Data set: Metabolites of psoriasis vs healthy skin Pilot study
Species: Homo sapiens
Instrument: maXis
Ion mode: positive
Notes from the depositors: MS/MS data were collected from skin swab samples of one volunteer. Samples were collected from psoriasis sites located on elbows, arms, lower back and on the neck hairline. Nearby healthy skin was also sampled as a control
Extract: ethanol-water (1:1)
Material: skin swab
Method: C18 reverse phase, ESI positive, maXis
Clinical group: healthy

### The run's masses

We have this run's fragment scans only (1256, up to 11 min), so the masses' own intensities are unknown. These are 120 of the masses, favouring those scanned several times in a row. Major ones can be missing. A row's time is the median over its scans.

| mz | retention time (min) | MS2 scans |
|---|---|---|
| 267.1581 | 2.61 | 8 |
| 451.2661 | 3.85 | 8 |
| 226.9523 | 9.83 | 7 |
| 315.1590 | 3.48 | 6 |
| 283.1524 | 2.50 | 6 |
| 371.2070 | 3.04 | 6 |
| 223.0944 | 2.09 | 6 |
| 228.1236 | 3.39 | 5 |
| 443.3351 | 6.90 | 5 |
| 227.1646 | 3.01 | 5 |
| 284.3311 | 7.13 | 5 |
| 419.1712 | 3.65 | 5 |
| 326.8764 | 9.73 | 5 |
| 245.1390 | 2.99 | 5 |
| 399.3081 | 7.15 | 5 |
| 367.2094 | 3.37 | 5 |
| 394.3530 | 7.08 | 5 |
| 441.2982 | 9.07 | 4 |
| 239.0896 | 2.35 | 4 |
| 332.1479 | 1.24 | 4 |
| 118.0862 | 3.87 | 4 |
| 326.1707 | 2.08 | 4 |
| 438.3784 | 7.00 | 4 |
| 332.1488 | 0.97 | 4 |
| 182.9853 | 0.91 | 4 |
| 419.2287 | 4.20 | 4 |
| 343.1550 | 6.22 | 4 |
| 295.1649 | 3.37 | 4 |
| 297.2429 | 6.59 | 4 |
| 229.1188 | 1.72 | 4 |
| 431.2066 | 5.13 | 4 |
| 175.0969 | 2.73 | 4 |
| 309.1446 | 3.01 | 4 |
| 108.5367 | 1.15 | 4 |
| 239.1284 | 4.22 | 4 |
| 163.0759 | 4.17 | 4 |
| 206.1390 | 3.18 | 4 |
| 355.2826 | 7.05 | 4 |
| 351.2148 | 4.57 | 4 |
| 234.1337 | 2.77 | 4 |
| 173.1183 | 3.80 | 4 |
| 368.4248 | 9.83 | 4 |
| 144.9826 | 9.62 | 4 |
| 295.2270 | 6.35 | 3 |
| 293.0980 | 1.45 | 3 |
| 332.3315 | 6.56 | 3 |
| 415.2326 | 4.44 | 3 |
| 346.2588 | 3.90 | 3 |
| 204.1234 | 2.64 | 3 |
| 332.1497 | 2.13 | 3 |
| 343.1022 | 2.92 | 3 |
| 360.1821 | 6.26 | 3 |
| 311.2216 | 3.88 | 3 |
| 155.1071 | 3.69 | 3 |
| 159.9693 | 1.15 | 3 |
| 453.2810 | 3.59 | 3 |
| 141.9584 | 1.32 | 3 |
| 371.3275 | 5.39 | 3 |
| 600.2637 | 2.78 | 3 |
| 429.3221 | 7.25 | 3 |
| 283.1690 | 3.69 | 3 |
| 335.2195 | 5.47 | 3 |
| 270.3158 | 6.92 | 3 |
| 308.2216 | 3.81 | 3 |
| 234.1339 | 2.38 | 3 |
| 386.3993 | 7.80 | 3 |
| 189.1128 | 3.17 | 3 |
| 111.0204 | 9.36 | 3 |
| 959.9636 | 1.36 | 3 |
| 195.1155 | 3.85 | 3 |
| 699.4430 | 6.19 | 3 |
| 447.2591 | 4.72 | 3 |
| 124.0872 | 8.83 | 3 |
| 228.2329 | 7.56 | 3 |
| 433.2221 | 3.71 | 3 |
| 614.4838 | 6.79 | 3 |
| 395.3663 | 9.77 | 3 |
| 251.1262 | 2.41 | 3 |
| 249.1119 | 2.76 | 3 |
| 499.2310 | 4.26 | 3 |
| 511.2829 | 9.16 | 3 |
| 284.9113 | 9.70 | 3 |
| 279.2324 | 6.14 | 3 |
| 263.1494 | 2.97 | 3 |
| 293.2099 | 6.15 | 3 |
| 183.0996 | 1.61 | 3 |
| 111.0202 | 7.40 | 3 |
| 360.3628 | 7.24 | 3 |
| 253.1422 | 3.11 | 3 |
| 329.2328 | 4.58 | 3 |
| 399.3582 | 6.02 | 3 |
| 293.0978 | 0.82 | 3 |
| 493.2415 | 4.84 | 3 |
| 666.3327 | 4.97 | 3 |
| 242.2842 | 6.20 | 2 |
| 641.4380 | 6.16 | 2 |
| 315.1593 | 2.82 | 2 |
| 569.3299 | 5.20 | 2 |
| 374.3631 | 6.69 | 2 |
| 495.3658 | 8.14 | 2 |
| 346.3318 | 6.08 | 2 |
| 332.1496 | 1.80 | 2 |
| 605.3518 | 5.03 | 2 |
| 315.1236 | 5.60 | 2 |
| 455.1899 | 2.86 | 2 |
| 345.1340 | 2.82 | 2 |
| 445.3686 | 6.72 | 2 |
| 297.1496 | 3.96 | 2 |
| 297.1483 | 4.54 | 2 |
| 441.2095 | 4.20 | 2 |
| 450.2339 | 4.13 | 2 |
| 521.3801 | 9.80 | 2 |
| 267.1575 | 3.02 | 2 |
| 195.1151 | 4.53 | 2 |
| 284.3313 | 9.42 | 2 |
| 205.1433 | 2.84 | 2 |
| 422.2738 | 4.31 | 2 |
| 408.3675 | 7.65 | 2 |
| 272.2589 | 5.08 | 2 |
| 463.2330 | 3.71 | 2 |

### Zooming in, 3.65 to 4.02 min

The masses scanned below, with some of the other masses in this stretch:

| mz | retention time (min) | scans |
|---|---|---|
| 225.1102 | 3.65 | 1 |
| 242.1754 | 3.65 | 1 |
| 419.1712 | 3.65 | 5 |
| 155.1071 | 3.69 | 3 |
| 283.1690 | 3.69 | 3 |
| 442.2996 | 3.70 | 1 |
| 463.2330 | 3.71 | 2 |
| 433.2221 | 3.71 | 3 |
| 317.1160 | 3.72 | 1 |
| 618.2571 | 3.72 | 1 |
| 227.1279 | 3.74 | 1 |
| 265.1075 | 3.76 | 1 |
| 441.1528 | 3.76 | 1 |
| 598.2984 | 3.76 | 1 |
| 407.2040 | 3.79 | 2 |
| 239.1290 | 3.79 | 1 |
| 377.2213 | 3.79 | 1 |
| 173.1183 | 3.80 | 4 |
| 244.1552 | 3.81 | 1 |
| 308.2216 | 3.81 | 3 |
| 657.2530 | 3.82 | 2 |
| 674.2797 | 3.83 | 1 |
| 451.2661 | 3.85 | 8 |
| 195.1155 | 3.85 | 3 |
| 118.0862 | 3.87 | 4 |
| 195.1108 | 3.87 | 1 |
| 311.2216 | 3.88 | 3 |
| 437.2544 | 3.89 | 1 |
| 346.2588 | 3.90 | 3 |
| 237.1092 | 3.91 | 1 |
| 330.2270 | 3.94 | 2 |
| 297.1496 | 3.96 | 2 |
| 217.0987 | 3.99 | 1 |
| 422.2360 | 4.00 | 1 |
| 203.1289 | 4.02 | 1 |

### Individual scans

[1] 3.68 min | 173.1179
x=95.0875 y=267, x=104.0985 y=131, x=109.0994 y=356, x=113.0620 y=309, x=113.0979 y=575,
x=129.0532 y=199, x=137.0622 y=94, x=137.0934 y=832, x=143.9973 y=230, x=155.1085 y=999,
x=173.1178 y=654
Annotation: Best ion formula, uncertain: C9H17O3+. This scan alone may not settle the call.

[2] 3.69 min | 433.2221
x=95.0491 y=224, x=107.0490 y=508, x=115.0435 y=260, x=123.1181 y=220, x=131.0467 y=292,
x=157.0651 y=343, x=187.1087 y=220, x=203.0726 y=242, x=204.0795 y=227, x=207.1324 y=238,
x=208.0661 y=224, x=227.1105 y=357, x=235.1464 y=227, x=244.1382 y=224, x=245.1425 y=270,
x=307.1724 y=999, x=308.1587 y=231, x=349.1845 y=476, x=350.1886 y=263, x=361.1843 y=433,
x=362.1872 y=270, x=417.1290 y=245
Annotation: Best ion formula, uncertain: C24H33O7+. This scan alone may not settle the call. Much of the strong signal is not assigned to this ion.

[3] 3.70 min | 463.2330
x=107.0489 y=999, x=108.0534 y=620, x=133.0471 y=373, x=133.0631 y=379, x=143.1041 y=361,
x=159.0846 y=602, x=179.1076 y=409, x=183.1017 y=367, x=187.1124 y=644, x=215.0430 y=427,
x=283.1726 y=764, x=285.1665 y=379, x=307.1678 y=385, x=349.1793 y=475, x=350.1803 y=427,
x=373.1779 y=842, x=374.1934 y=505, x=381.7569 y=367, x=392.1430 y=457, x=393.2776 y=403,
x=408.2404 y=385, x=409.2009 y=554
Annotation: Composition C25H35O8+; not identified further. This scan alone may not settle the call.

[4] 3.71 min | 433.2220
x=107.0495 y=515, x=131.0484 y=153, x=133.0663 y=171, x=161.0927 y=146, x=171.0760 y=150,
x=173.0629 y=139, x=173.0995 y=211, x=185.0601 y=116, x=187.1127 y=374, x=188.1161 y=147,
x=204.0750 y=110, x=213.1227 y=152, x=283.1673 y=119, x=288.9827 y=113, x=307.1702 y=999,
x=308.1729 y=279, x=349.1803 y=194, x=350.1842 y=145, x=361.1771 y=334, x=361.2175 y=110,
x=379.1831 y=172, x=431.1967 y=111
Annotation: Best ion formula, uncertain: C24H33O7+. This scan alone may not settle the call.

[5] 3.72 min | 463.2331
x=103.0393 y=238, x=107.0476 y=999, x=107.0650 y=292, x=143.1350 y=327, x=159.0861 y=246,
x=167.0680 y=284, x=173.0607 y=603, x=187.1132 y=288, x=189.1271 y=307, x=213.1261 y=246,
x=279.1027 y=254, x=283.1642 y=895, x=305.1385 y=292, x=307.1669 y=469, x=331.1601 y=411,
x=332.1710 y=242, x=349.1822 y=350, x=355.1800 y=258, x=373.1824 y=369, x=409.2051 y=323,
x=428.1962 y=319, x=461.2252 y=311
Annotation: Composition C25H35O8+; not identified further. This scan alone may not settle the call. Much of the strong signal is not assigned to this ion.

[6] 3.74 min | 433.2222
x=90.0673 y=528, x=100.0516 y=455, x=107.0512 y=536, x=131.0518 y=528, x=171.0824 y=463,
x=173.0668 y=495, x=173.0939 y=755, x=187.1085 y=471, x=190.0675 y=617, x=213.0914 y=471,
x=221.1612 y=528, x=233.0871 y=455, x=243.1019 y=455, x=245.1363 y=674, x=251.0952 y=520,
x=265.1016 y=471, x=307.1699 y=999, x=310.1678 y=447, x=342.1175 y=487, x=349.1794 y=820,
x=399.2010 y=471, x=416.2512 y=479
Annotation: Composition C24H33O7+; not identified further. This scan alone may not settle the call. Much of the strong signal is not assigned to this ion.

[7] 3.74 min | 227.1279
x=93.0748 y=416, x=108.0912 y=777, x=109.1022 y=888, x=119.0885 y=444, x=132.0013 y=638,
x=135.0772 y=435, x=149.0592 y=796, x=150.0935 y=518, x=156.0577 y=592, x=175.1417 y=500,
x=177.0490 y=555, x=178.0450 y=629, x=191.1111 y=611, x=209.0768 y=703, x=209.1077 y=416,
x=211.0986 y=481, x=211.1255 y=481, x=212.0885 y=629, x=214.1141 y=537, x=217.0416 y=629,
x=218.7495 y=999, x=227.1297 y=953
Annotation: Not annotated.

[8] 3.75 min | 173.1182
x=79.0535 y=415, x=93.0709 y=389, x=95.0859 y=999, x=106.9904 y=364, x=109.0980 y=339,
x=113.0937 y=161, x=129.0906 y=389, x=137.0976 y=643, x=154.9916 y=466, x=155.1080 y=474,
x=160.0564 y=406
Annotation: Best ion formula, uncertain: C9H17O3+. This scan alone may not settle the call.

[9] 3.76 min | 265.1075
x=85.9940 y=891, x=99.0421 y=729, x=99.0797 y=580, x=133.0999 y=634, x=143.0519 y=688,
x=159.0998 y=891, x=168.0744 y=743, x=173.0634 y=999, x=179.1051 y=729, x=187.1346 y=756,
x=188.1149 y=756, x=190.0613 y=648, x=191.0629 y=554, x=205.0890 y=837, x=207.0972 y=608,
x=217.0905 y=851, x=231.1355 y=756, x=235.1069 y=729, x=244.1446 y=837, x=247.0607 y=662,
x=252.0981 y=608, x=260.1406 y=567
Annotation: Best ion formula, uncertain: C14H17O5+. This scan alone may not settle the call. Much of the strong signal is not assigned to this ion.

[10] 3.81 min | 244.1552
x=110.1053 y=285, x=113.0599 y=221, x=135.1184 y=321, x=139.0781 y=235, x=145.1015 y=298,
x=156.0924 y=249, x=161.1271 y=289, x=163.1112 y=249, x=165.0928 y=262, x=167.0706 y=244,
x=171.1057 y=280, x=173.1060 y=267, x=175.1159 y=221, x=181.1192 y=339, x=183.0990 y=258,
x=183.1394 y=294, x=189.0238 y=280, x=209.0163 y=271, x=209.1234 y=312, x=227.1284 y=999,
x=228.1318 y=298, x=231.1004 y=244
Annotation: Best ion formula, uncertain: C12H22NO4+. Much of the strong signal is not assigned to this ion.

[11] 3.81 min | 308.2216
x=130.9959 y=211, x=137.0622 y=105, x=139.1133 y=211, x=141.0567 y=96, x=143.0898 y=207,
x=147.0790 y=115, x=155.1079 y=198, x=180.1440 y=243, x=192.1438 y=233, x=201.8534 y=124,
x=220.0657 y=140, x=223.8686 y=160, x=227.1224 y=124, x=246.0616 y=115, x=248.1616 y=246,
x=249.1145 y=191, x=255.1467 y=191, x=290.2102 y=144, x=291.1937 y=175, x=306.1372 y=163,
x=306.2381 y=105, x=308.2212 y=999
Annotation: Composition C18H30NO3+; not identified further. This scan alone may not settle the call. Much of the strong signal is not assigned to this ion.

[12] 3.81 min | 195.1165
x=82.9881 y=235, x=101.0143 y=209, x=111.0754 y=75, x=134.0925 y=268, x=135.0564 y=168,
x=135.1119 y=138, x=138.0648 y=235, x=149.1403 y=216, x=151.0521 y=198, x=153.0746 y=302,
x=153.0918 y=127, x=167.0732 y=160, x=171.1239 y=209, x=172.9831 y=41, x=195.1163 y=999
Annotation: Small ions: 149.1403 C5H17N4O+.

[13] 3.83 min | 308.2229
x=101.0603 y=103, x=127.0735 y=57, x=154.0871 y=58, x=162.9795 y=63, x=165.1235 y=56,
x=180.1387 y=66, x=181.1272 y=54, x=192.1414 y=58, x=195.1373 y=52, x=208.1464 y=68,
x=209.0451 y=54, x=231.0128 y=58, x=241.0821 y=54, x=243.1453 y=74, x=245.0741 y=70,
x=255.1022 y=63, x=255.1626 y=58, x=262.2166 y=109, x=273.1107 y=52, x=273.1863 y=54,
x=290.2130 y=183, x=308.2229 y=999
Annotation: C18H30NO3+; most likely C18H29NO3 as [M+H]+. No structure assigned.

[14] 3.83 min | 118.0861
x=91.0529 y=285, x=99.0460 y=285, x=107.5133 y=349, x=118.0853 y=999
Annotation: Best ion formula, uncertain: C5H12NO2+. This scan alone may not settle the call.

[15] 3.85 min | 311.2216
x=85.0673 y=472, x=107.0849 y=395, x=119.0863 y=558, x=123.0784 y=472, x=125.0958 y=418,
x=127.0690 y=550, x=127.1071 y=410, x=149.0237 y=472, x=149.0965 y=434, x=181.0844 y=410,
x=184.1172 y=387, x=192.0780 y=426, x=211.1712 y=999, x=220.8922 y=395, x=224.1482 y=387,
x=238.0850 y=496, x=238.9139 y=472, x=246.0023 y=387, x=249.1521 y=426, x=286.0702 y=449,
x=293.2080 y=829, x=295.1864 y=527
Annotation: Best ion formula, uncertain: C18H31O4+. Much of the strong signal is not assigned to this ion.

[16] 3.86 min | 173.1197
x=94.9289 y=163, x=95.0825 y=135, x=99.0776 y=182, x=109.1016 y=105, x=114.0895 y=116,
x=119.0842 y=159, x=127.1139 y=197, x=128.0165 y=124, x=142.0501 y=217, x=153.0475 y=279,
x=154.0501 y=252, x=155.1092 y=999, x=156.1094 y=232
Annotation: Mass differences fit H2O to 155.1092, CH2O2 to 127.1139. Small ions: 109.1016 C8H13+.

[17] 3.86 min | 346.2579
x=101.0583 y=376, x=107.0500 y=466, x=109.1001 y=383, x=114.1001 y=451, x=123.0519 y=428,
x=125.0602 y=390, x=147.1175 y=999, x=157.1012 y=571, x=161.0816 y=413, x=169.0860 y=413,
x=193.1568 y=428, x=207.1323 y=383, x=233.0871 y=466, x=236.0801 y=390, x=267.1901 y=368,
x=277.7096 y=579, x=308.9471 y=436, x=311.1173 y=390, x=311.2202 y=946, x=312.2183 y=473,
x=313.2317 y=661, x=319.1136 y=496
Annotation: Best ion formula, uncertain: C18H36NO5+. This scan alone may not settle the call. Much of the strong signal is not assigned to this ion.

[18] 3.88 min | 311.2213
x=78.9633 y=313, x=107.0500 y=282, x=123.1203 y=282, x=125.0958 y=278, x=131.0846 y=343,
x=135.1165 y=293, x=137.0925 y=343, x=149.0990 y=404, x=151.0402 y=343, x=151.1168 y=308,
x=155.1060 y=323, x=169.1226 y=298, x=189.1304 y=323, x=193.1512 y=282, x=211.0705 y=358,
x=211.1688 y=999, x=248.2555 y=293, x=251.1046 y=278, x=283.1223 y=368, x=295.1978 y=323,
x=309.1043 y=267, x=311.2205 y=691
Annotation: Composition C18H31O4+; not identified further. This scan alone may not settle the call. Much of the strong signal is not assigned to this ion.

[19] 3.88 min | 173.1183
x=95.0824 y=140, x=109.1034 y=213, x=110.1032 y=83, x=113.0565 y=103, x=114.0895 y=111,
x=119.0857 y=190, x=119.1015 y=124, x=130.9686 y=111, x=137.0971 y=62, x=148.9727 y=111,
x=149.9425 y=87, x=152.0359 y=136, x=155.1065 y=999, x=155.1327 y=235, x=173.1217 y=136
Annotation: Best ion formula, uncertain: C9H17O3+. This scan alone may not settle the call.

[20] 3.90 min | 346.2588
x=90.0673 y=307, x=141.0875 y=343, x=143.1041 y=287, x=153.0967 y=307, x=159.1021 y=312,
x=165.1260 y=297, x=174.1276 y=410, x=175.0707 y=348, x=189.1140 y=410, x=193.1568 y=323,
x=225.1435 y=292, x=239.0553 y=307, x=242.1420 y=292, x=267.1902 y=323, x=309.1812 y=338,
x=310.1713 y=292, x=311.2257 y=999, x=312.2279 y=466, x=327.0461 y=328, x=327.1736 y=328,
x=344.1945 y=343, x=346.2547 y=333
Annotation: Best ion formula, uncertain: C18H36NO5+. This scan alone may not settle the call. Much of the strong signal is not assigned to this ion.

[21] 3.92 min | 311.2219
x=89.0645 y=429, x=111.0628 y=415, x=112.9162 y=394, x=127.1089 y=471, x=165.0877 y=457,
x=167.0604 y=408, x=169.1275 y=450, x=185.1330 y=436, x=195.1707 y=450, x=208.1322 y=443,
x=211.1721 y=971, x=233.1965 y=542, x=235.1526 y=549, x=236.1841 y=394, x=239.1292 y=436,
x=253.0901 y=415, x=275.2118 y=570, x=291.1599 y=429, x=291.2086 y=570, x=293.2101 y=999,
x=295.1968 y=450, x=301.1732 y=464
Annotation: Best ion formula, uncertain: C18H31O4+. Much of the strong signal is not assigned to this ion.

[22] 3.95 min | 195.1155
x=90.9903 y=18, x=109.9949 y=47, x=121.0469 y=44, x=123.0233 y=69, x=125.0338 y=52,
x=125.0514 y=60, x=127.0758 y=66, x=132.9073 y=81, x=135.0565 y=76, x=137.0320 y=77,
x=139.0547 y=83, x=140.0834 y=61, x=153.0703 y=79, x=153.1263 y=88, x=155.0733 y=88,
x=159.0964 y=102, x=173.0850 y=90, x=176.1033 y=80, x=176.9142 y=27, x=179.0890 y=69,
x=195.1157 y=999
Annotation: Small ions: 153.0703 C12H9+, 139.0547 C11H7+.

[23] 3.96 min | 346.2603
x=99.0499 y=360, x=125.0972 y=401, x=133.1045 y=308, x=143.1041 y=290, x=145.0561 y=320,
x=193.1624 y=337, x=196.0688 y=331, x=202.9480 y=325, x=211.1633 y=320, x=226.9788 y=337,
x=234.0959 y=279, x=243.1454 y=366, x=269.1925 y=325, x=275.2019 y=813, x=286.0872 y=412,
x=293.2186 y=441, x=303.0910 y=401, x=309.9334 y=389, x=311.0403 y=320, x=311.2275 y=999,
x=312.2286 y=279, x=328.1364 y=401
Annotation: Best ion formula, uncertain: C18H36NO5+. This scan alone may not settle the call. Much of the strong signal is not assigned to this ion.

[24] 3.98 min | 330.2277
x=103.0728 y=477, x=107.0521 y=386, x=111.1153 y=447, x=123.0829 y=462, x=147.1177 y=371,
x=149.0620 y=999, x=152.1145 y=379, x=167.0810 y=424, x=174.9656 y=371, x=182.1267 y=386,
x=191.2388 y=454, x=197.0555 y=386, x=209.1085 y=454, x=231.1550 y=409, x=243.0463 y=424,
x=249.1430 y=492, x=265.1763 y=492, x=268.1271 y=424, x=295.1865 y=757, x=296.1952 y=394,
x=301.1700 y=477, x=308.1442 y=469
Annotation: Best ion formula, uncertain: C17H32NO5+. Much of the strong signal is not assigned to this ion.

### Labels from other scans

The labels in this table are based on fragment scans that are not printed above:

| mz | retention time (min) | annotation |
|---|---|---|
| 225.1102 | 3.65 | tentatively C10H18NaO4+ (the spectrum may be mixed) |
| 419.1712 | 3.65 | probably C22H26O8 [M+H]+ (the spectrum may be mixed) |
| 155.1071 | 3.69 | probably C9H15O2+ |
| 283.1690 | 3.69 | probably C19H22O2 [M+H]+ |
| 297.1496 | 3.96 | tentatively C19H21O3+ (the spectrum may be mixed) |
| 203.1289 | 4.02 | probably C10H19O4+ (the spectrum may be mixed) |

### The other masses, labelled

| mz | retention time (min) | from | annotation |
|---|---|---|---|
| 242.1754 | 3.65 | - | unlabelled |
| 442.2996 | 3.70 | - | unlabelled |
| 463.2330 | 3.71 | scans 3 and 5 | probably C25H35O8+ |
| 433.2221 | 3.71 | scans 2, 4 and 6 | tentatively C24H33O7+ (the spectrum may be mixed) |
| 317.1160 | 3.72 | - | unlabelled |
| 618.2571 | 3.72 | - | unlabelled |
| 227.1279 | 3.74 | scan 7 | unlabelled |
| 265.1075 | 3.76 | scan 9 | tentatively C14H17O5+ (the spectrum may be mixed) |
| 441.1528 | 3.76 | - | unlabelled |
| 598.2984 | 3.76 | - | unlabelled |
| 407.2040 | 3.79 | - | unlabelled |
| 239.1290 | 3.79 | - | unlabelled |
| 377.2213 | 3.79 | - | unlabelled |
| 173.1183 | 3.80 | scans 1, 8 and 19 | tentatively C9H17O3+ |
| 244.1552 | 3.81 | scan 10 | tentatively C12H22NO4+ (the spectrum may be mixed) |
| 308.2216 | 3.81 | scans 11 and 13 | probably C18H29NO3 [M+H]+ |
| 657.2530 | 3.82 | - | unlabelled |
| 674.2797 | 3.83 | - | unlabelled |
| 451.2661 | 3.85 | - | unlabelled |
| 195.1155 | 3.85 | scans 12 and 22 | unlabelled |
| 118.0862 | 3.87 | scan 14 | tentatively C5H12NO2+ |
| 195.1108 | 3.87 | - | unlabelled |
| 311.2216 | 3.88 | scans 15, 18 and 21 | tentatively C18H31O4+ (the spectrum may be mixed) |
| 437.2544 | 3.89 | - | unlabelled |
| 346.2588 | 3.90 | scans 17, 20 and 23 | tentatively C18H36NO5+ (the spectrum may be mixed) |
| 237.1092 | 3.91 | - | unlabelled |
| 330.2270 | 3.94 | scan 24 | tentatively C17H32NO5+ (the spectrum may be mixed) |
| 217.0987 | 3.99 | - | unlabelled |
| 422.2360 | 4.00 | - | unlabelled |